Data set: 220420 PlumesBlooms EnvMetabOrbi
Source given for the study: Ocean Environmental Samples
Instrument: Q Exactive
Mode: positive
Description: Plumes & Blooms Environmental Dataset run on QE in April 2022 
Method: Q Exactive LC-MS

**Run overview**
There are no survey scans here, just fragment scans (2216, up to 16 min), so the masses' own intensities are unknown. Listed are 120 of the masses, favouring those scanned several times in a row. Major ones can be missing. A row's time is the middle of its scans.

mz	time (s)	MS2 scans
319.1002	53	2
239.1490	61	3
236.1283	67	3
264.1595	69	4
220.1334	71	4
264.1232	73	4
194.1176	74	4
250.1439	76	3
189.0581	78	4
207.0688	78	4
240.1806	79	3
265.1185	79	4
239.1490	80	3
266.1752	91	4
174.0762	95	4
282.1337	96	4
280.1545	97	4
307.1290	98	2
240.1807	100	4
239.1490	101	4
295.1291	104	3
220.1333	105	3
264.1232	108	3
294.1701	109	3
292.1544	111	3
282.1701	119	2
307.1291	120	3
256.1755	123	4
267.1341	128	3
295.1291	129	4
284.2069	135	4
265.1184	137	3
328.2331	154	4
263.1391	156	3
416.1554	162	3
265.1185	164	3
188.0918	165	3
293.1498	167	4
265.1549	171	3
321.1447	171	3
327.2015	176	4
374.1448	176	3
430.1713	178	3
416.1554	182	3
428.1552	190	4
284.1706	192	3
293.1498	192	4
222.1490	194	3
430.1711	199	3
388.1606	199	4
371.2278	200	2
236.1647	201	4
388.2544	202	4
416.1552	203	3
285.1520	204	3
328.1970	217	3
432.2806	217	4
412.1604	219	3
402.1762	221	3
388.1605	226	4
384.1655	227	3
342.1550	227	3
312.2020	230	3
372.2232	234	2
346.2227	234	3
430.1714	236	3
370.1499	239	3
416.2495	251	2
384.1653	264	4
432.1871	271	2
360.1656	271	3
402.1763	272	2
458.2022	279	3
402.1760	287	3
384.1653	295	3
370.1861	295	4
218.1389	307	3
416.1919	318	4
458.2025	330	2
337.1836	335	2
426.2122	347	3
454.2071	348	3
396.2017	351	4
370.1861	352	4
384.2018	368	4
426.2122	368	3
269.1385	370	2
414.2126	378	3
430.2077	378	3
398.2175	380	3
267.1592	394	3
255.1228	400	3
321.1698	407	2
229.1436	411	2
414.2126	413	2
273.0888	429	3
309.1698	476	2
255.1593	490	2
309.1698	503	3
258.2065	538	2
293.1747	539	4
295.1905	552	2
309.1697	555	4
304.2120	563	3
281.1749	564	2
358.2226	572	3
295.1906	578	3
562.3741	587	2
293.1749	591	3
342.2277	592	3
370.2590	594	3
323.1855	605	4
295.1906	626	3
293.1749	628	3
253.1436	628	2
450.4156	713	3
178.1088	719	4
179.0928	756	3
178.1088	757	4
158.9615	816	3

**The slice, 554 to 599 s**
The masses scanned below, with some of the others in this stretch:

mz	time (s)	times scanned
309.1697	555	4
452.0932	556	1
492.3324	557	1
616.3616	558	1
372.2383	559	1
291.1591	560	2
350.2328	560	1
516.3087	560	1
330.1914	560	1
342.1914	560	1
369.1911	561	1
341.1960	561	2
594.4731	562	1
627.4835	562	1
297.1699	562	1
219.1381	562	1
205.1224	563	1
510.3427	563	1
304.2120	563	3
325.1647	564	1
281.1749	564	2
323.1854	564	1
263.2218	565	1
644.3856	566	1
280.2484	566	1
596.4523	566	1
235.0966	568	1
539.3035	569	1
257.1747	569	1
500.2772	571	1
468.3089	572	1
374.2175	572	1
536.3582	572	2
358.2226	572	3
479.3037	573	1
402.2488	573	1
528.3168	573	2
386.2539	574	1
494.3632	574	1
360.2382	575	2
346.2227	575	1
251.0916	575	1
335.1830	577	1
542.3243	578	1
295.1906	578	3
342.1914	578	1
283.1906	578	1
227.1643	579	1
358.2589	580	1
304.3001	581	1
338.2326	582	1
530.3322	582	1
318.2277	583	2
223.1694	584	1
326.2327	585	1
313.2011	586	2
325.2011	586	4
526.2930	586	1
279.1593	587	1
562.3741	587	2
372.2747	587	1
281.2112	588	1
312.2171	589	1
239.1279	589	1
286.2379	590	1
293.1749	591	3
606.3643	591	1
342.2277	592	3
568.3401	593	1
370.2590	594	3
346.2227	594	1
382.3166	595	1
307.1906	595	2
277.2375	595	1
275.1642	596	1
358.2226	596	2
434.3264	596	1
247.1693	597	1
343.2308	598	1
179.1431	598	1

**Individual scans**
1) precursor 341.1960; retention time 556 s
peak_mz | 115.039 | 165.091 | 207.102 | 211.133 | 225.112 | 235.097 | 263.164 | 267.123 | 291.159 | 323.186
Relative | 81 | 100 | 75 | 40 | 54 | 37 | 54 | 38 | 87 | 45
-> Ion formula C18H29O6+; adduct and structure open. Estimated probability 0.99.
Annotated peaks:
323.186 C18H27O5+ (H2O lost)
291.159 C17H23O4+
267.123 C14H19O5+ (C4H10O lost)
263.164 C16H23O3+ (C2H6O3 lost)
225.112 C12H17O4+
211.133 C12H19O3+
207.102 C12H15O3+
165.091 C10H13O2+
115.039 C5H7O3+

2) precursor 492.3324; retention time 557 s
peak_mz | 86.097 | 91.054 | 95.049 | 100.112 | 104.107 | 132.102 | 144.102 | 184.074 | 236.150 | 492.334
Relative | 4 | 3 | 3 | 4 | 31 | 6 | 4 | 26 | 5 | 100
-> Fragments are those of a lyso-DGTS or lyso-DGTA betaine lipid. Mass fits LDGTS 18:5, C28H45NO6, as [M+H]+.
Annotated peaks:
492.334 precursor
236.150 C10H22NO5+
144.102 C7H14NO2+
132.102 C6H14NO2+
100.112 C6H14N+
95.049 C6H7O+
91.054 C7H7+

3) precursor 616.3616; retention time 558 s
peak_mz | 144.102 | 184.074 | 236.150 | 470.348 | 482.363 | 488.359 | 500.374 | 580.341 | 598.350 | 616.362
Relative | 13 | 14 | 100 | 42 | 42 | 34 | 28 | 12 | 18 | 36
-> Neutral losses: 2 H2O to 580.341. Low-mass fragments fit 144.102 C7H14NO2+. Formula: undetermined. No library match.

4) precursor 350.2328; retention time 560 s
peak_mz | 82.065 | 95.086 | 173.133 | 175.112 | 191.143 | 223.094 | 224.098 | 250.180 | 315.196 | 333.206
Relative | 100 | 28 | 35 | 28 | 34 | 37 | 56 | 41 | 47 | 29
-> Ion formula C20H32NO4+; adduct and structure open. Estimated probability 1.00.
Annotated peaks:
333.206 C20H29O4+ (NH3 lost)
315.196 C20H27O3+ (H2O + NH3 lost)
250.180 C15H24NO2+
191.143 C13H19O+
175.112 C12H15O+
173.133 C13H17+
95.086 C7H11+
82.065 C5H8N+

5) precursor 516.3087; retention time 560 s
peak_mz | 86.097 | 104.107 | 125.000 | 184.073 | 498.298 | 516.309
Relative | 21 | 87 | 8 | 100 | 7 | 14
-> LPC 18:4, C26H46NO7P, [M+H]+; lysophosphatidylcholine by its class-specific fragments.
Annotated peaks:
516.309 precursor
498.298 C26H45NO6P+ (H2O lost)
184.073 C5H15NO4P+
125.000 C2H6O4P+
104.107 C5H14NO+
86.097 C5H12N+

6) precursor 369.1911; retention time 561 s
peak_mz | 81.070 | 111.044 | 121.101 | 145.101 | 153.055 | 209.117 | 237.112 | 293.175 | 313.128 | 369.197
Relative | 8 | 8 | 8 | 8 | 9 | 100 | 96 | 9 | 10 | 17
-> Best ion formula, uncertain: C19H29O7+. Estimated probability 0.63.
Annotated peaks:
313.128 C15H21O7+ (C4H8 lost)
293.175 C17H25O4+ (C2H4O3 lost)
237.112 C13H17O4+
209.117 C12H17O3+
153.055 C8H9O3+
145.101 C11H13+
121.101 C9H13+
111.044 C6H7O2+
81.070 C6H9+

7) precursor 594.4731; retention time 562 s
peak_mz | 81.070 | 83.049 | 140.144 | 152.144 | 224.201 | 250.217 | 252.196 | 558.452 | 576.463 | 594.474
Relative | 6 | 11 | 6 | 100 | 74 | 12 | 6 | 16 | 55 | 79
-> Ion formula C35H64NO6+; adduct and structure open. Estimated probability 0.98.
Annotated peaks:
594.474 precursor
576.463 C35H62NO5+ (H2O lost)
558.452 C35H60NO4+ (2 H2O lost)
252.196 C15H26NO2+
250.217 C16H28NO+
224.201 C14H26NO+
152.144 C10H18N+
140.144 C9H18N+
83.049 C5H7O+
81.070 C6H9+

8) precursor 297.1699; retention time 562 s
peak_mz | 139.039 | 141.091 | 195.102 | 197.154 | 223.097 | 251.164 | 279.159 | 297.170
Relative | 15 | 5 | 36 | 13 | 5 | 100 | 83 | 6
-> C16H25O5+; most likely C16H24O5 as [M+H]+. No structure assigned. Estimated probability 0.99.
Annotated peaks:
297.170 precursor
279.159 C16H23O4+ (H2O lost)
251.164 C15H23O3+ (CH2O2 lost)
223.097 C12H15O4+ (C4H10O lost)
197.154 C12H21O2+
195.102 C11H15O3+
141.091 C8H13O2+
139.039 C7H7O3+

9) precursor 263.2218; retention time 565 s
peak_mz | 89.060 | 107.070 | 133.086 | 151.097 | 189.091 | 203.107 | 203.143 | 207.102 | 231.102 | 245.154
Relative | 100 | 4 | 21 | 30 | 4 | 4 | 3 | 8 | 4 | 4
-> C14H31O4+; most likely C14H30O4 as [M+H]+. No structure assigned. Estimated probability 0.95. Class: Organooxygen compounds.
Chance of each structure for C14H30O4 [M+H]+:
2-[2-(2-octoxyethoxy)ethoxy]ethanol, CCCCCCCCOCCOCCOCCO (14%)
something else (86%)
Annotated peaks:
151.097 C6H15O4+
107.070 C4H11O3+

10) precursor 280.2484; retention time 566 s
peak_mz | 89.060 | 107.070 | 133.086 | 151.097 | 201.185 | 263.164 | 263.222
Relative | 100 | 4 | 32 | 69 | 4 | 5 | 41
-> Comes out with scan 9, and the two masses fit one molecule, C14H30O4, as [M+H]+ there and [M+NH4]+ here. The ion is then C14H34NO4+.
Chance of each structure for C14H30O4 [M+NH4]+:
2-[2-(2-octoxyethoxy)ethoxy]ethanol, CCCCCCCCOCCOCCOCCO (43%)
something else (57%)
Annotated peaks:
263.222 C14H31O4+ (NH3 lost)
201.185 C12H25O2+
151.097 C6H15O4+
107.070 C4H11O3+

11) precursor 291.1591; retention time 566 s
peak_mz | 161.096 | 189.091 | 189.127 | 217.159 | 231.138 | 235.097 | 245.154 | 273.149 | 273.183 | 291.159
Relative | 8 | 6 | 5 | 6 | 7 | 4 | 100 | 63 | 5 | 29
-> Level 3: related to the [M+H]+ ion of Terrecyclic Acid, C=C1C(=O)CC2C3CCC(C(=O)O)C12CC3(C)C, with +C2H2O (+42.0106 Da). So [M+H]+ of C17H22O4. Reads as an acetyl group added. Treat the relationship as a lead only.
Annotated peaks:
291.159 precursor
273.149 C17H21O3+ (H2O lost)
245.154 C16H21O2+ (CH2O2 lost)
235.097 C13H15O4+ (C4H8 lost)
231.138 C15H19O2+ (C2H4O2 lost)
217.159 C15H21O+ (C2H2O3 lost)
189.127 C13H17O+
189.091 C12H13O2+
161.096 C11H13O+

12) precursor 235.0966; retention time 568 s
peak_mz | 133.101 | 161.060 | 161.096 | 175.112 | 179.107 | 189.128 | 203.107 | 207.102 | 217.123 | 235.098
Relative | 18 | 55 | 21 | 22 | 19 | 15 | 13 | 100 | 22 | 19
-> Ion formula C13H15O4+; adduct and structure open. Estimated probability 1.00.
Annotated peaks:
235.098 precursor
207.102 C12H15O3+ (CO lost)
179.107 C11H15O2+ (C2O2 lost)
161.096 C11H13O+ (C2H2O3 lost)
161.060 C10H9O2+ (C3H6O2 lost)
133.101 C10H13+

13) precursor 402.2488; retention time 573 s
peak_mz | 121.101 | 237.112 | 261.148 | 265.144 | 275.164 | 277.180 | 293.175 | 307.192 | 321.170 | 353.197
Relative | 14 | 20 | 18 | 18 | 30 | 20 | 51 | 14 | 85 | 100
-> C20H36NO7+; most likely C20H32O7 as [M+NH4]+. No structure assigned. Estimated probability 0.97.
Annotated peaks:
353.197 C19H29O6+
321.170 C18H25O5+
293.175 C17H25O4+
277.180 C17H25O3+
275.164 C17H23O3+
121.101 C9H13+

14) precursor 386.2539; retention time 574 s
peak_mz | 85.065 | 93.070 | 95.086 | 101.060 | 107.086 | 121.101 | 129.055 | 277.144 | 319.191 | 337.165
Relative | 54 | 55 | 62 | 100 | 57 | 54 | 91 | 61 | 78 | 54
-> C20H36NO6+; most likely C20H32O6 as [M+NH4]+. No structure assigned. Estimated probability 0.99.
Annotated peaks:
319.191 C19H27O4+
129.055 C6H9O3+
121.101 C9H13+
107.086 C8H11+
101.060 C5H9O2+
95.086 C7H11+
93.070 C7H9+
85.065 C5H9O+

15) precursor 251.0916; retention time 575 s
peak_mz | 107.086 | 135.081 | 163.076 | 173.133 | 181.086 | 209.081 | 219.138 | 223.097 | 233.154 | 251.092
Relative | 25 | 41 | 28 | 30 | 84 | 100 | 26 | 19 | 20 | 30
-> Ion formula C13H15O5+; adduct and structure open. Estimated probability 0.99.
Annotated peaks:
251.092 precursor
223.097 C12H15O4+ (CO lost)
209.081 C11H13O4+ (C2H2O lost)
181.086 C10H13O3+ (C3H2O2 lost)
163.076 C10H11O2+ (C3H4O3 lost)
135.081 C9H11O+
107.086 C8H11+

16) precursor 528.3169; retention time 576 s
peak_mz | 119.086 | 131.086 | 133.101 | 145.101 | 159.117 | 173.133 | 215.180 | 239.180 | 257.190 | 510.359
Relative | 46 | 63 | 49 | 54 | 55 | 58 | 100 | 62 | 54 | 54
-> Best ion formula, uncertain: C27H46NO9+. Estimated probability 0.60.
Annotated peaks:
257.190 C18H25O+
239.180 C18H23+
215.180 C16H23+
173.133 C13H17+
159.117 C12H15+
145.101 C11H13+
133.101 C10H13+
131.086 C10H11+
119.086 C9H11+

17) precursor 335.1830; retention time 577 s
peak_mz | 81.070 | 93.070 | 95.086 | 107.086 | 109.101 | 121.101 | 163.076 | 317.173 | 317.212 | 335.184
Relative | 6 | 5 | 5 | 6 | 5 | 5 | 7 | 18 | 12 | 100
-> Ion formula C17H28NaO5+; adduct and structure open. This ion alone may not settle the call. Estimated probability 0.98.
Annotated peaks:
335.184 precursor
317.173 C17H26NaO4+ (H2O lost)
163.076 C10H11O2+
121.101 C9H13+
109.101 C8H13+
107.086 C8H11+
95.086 C7H11+
93.070 C7H9+
81.070 C6H9+

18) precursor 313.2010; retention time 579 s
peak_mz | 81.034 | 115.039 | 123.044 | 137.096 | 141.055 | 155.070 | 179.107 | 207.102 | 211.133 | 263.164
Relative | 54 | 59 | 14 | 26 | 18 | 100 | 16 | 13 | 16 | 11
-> Best ion formula, uncertain: C17H29O5+. Estimated probability 0.82.
Annotated peaks:
263.164 C16H23O3+
211.133 C12H19O3+
179.107 C11H15O2+
155.070 C8H11O3+
141.055 C7H9O3+
137.096 C9H13O+
123.044 C7H7O2+
115.039 C5H7O3+
81.034 C5H5O+

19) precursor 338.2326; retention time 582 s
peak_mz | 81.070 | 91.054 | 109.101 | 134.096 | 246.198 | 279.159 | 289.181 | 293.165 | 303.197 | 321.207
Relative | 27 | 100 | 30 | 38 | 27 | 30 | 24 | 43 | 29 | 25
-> Ion formula C19H32NO4+; adduct and structure open. Estimated probability 0.98.
Annotated peaks:
289.181 C18H25O3+
279.159 C16H23O4+ (C3H9N lost)
246.198 C17H26O+•
109.101 C8H13+
91.054 C7H7+
81.070 C6H9+

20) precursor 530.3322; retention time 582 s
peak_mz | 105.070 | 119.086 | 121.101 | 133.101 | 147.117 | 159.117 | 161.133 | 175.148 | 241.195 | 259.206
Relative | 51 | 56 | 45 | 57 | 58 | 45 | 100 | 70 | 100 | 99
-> C27H48NO9+; most likely C27H44O9 as [M+NH4]+. No structure assigned. Estimated probability 0.97.
Annotated peaks:
259.206 C18H27O+
241.195 C18H25+
175.148 C13H19+
161.133 C12H17+
159.117 C12H15+
147.117 C11H15+
133.101 C10H13+
121.101 C9H13+
119.086 C9H11+
105.070 C8H9+

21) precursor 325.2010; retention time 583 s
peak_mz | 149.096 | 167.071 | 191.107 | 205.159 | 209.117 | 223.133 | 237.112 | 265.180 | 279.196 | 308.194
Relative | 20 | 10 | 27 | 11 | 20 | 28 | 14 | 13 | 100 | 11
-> Ion formula C18H29O5+; adduct and structure open. Estimated probability 0.99.
Annotated peaks:
279.196 C17H27O3+ (CH2O2 lost)
265.180 C16H25O3+ (C2H4O2 lost)
237.112 C13H17O4+ (C5H12O lost)
223.133 C13H19O3+
209.117 C12H17O3+
205.159 C14H21O+
191.107 C12H15O2+
167.071 C9H11O3+
149.096 C10H13O+

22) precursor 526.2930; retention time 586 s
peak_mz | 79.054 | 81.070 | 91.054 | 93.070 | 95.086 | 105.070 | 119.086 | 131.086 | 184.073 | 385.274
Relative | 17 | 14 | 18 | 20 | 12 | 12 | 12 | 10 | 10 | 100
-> Ion formula C27H45NO7P+; adduct and structure open. Estimated probability 1.00. Class: Glycerophospholipids.
Annotated peaks:
385.274 C25H37O3+
184.073 C5H15NO4P+
131.086 C10H11+
119.086 C9H11+
105.070 C8H9+
95.086 C7H11+
93.070 C7H9+
91.054 C7H7+
81.070 C6H9+
79.054 C6H7+

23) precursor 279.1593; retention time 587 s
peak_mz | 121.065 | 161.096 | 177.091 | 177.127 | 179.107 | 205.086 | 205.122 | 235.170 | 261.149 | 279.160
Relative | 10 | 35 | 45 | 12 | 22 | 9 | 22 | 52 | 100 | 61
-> C16H23O4+; most likely C16H22O4 as [M+H]+. No structure assigned. Estimated probability 0.86.
Annotated peaks:
279.160 precursor
261.149 C16H21O3+ (H2O lost)
235.170 C15H23O2+ (CO2 lost)
205.122 C13H17O2+ (C3H6O2 lost)
205.086 C12H13O3+ (C4H10O lost)
179.107 C11H15O2+
177.127 C12H17O+
177.091 C11H13O2+
161.096 C11H13O+
121.065 C8H9O+

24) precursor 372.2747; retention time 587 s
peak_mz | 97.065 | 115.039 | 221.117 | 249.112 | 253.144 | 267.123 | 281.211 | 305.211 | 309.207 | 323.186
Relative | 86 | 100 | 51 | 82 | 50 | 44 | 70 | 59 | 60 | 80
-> C20H38NO5+; most likely C20H34O5 as [M+NH4]+. No structure assigned. Estimated probability 0.92.
Annotated peaks:
309.207 C18H29O4+
305.211 C19H29O3+
281.211 C17H29O3+ (C3H9NO2 lost)
115.039 C5H7O3+
97.065 C6H9O+

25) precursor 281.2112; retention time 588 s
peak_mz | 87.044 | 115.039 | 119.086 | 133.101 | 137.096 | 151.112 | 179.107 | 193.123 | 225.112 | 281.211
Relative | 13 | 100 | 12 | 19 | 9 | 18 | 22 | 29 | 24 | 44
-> Ion formula C17H29O3+; adduct and structure open. Estimated probability 0.96.
Annotated peaks:
281.211 precursor
193.123 C12H17O2+ (C5H12O lost)
179.107 C11H15O2+
151.112 C10H15O+
137.096 C9H13O+
133.101 C10H13+
119.086 C9H11+
115.039 C5H7O3+
87.044 C4H7O2+

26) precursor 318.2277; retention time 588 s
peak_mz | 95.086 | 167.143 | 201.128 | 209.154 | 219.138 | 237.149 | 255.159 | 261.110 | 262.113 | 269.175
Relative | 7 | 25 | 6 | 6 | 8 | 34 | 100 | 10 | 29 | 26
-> C16H32NO5+; most likely C16H28O5 as [M+NH4]+. No structure assigned. Estimated probability 0.94.
Chance of each structure for C16H28O5 [M+NH4]+:
dimethyl 3-oxotetradecanedioate, COC(=O)CCCCCCCCCCC(=O)CC(=O)OC (33%)
something else (67%)
Annotated peaks:
269.175 C15H25O4+
255.159 C14H23O4+
237.149 C14H21O3+
219.138 C14H19O2+
209.154 C13H21O2+
201.128 C14H17O+
167.143 C11H19O+
95.086 C7H11+

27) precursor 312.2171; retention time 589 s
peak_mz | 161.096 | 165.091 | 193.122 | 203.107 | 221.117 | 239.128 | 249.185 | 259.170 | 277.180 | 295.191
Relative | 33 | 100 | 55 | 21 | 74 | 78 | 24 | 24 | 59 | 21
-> C17H30NO4+; most likely C17H26O4 as [M+NH4]+. No structure assigned. Estimated probability 0.99.
Annotated peaks:
295.191 C17H27O4+ (NH3 lost)
277.180 C17H25O3+ (H2O + NH3 lost)
259.170 C17H23O2+ (2 H2O + NH3 lost)
249.185 C16H25O2+ (CH5NO2 lost)
239.128 C13H19O4+ (C4H11N lost)
193.122 C12H17O2+
165.091 C10H13O2+
161.096 C11H13O+

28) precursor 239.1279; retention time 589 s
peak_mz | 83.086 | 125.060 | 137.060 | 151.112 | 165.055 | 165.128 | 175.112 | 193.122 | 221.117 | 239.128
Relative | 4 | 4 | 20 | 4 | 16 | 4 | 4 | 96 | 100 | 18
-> Level 3: related to the [M+H]+ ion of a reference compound, CC(C(=O)O)=C1CCC2(C)CCC(O)C(C)C2C1=O, with -C2H4 (-28.0313 Da). That gives C13H18O4 ([M+H]+). The link is tentative.
Annotated peaks:
239.128 precursor
221.117 C13H17O3+ (H2O lost)
193.122 C12H17O2+ (CH2O2 lost)
175.112 C12H15O+ (CH2O2 + H2O lost)
165.128 C11H17O+ (C2H2O3 lost)
83.086 C6H11+

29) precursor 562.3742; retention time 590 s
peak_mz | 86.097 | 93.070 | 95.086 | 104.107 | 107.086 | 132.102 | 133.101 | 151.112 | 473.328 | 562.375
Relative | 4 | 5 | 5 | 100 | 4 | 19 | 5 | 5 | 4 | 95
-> Best ion formula, uncertain: C32H52NO7+. Estimated probability 0.85.
Annotated peaks:
562.375 precursor
473.328 C29H45O5+ (C3H7NO2 lost)
151.112 C10H15O+
133.101 C10H13+
132.102 C6H14NO2+
107.086 C8H11+
104.107 C5H14NO+
95.086 C7H11+
93.070 C7H9+
86.097 C5H12N+

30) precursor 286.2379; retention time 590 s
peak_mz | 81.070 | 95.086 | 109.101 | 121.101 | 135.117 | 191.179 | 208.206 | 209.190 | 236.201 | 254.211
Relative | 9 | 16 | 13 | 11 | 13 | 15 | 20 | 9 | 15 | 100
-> Ion formula C16H32NO3+; adduct and structure open. Estimated probability 1.00.
Annotated peaks:
254.211 C15H28NO2+ (CH4O lost)
236.201 C15H26NO+
209.190 C14H25O+ (C2H7NO2 lost)
208.206 C14H26N+ (C2H6O3 lost)
191.179 C14H23+
135.117 C10H15+
121.101 C9H13+
109.101 C8H13+
95.086 C7H11+
81.070 C6H9+

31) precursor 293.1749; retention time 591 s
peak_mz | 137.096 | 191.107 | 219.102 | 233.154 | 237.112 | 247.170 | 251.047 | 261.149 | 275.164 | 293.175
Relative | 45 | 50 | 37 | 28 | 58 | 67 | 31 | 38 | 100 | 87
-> Ion formula C17H25O4+; adduct and structure open. Estimated probability 1.00.
Annotated peaks:
293.175 precursor
275.164 C17H23O3+ (H2O lost)
261.149 C16H21O3+ (CH4O lost)
247.170 C16H23O2+ (CH2O2 lost)
237.112 C13H17O4+ (C4H8 lost)
233.154 C15H21O2+ (C2H4O2 lost)
219.102 C13H15O3+ (C4H10O lost)
191.107 C12H15O2+
137.096 C9H13O+

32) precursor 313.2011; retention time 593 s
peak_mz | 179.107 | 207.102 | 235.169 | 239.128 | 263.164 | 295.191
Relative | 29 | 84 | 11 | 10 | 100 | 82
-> Ion formula C17H29O5+; adduct and structure open. Estimated probability 0.99.
Annotated peaks:
295.191 C17H27O4+ (H2O lost)
263.164 C16H23O3+
239.128 C13H19O4+ (C4H10O lost)
235.169 C15H23O2+ (C2H6O3 lost)
179.107 C11H15O2+

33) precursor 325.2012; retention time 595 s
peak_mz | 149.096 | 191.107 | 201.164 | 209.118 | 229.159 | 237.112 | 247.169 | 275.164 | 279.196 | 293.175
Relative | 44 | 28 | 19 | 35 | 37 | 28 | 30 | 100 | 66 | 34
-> Ion formula C18H29O5+; adduct and structure open. Estimated probability 1.00.
Annotated peaks:
293.175 C17H25O4+ (CH4O lost)
279.196 C17H27O3+ (CH2O2 lost)
275.164 C17H23O3+
247.169 C16H23O2+ (C2H6O3 lost)
237.112 C13H17O4+ (C5H12O lost)
229.159 C16H21O+
209.118 C12H17O3+
201.164 C15H21+
191.107 C12H15O2+
149.096 C10H13O+

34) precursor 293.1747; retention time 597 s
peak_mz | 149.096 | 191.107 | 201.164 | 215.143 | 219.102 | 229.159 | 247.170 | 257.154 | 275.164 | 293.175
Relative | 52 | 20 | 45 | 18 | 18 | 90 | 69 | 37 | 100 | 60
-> Ion formula C17H25O4+; adduct and structure open. Estimated probability 1.00.
Annotated peaks:
293.175 precursor
275.164 C17H23O3+ (H2O lost)
257.154 C17H21O2+ (2 H2O lost)
247.170 C16H23O2+ (CH2O2 lost)
229.159 C16H21O+ (CH2O2 + H2O lost)
219.102 C13H15O3+ (C4H10O lost)
215.143 C15H19O+ (C2H6O3 lost)
201.164 C15H21+ (C2H4O4 lost)
191.107 C12H15O2+
149.096 C10H13O+

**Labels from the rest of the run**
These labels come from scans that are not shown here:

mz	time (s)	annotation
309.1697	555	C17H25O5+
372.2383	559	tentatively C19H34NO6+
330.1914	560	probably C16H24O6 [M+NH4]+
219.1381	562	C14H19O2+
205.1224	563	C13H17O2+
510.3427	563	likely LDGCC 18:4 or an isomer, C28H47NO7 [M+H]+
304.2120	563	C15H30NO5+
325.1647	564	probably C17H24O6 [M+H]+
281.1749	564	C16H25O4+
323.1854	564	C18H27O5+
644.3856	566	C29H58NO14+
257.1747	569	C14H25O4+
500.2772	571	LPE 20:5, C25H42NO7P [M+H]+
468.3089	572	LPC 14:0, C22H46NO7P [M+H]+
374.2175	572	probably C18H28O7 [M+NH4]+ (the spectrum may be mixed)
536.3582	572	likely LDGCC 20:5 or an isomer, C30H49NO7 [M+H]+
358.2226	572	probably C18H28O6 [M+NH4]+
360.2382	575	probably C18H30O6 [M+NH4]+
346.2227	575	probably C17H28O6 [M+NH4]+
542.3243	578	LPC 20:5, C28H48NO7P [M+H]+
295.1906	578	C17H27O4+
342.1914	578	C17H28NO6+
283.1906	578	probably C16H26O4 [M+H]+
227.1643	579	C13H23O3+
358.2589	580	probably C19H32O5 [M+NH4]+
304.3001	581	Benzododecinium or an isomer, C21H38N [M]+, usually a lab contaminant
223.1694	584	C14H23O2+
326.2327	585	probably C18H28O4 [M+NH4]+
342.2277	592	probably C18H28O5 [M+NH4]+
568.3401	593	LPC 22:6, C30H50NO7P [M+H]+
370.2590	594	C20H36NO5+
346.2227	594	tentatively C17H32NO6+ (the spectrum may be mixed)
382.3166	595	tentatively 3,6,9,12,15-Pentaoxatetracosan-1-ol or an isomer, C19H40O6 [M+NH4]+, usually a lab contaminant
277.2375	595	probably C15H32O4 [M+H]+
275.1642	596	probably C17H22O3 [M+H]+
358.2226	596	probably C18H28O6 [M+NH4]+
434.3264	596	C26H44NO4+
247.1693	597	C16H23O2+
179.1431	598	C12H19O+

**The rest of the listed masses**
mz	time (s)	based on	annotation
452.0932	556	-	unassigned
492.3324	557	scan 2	LDGTS 18:5, C28H45NO6 [M+H]+
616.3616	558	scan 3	unassigned
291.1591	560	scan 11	probably C17H22O4 [M+H]+
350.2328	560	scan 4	C20H32NO4+
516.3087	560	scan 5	LPC 18:4, C26H46NO7P [M+H]+
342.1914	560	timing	probably [M+NH4]+ of the molecule that gives 325.1647 (C17H24O6)
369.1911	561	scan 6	tentatively C19H29O7+
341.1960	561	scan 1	C18H29O6+
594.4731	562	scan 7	C35H64NO6+
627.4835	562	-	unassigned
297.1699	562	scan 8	probably C16H24O5 [M+H]+
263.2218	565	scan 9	probably C14H30O4 [M+H]+
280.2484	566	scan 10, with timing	probably [M+NH4]+ of the molecule that gives 263.2218 (C14H30O4)
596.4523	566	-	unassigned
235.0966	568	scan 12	C13H15O4+
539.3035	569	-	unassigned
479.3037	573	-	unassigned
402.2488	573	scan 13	probably C20H32O7 [M+NH4]+
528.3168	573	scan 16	tentatively C27H46NO9+
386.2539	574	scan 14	probably C20H32O6 [M+NH4]+
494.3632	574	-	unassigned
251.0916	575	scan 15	C13H15O5+
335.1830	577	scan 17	probably C17H28NaO5+
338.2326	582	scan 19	C19H32NO4+
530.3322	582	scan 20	probably C27H44O9 [M+NH4]+
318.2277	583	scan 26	probably C16H28O5 [M+NH4]+
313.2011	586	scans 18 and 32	tentatively C17H29O5+
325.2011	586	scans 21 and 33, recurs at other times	C18H29O5+ (perhaps background, or a peak's tail)
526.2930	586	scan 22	C27H45NO7P+
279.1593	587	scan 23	probably C16H22O4 [M+H]+
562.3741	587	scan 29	tentatively C32H52NO7+
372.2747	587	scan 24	probably C20H34O5 [M+NH4]+
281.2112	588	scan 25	C17H29O3+
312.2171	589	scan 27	probably C17H26O4 [M+NH4]+
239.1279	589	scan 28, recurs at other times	probably C13H18O4 [M+H]+ (perhaps background, or a peak's tail)
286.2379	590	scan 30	C16H32NO3+
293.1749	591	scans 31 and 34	C17H25O4+
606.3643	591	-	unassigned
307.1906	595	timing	probably [M+H-H2O]+ of the molecule that gives 342.2277 (C18H28O5)
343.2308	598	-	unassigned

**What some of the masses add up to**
- At 564 s, 2 masses probably come from one molecule, C17H24O6: 325.1647 [M+H]+ and 342.1914 [M+NH4]+.
- At 565 s, 2 masses probably come from one molecule, C14H30O4: 263.2218 [M+H]+ and 280.2484 [M+NH4]+.
- At 592 s, 2 masses probably come from one molecule, C18H28O5: 342.2277 [M+NH4]+ and 307.1906 [M+H-H2O]+.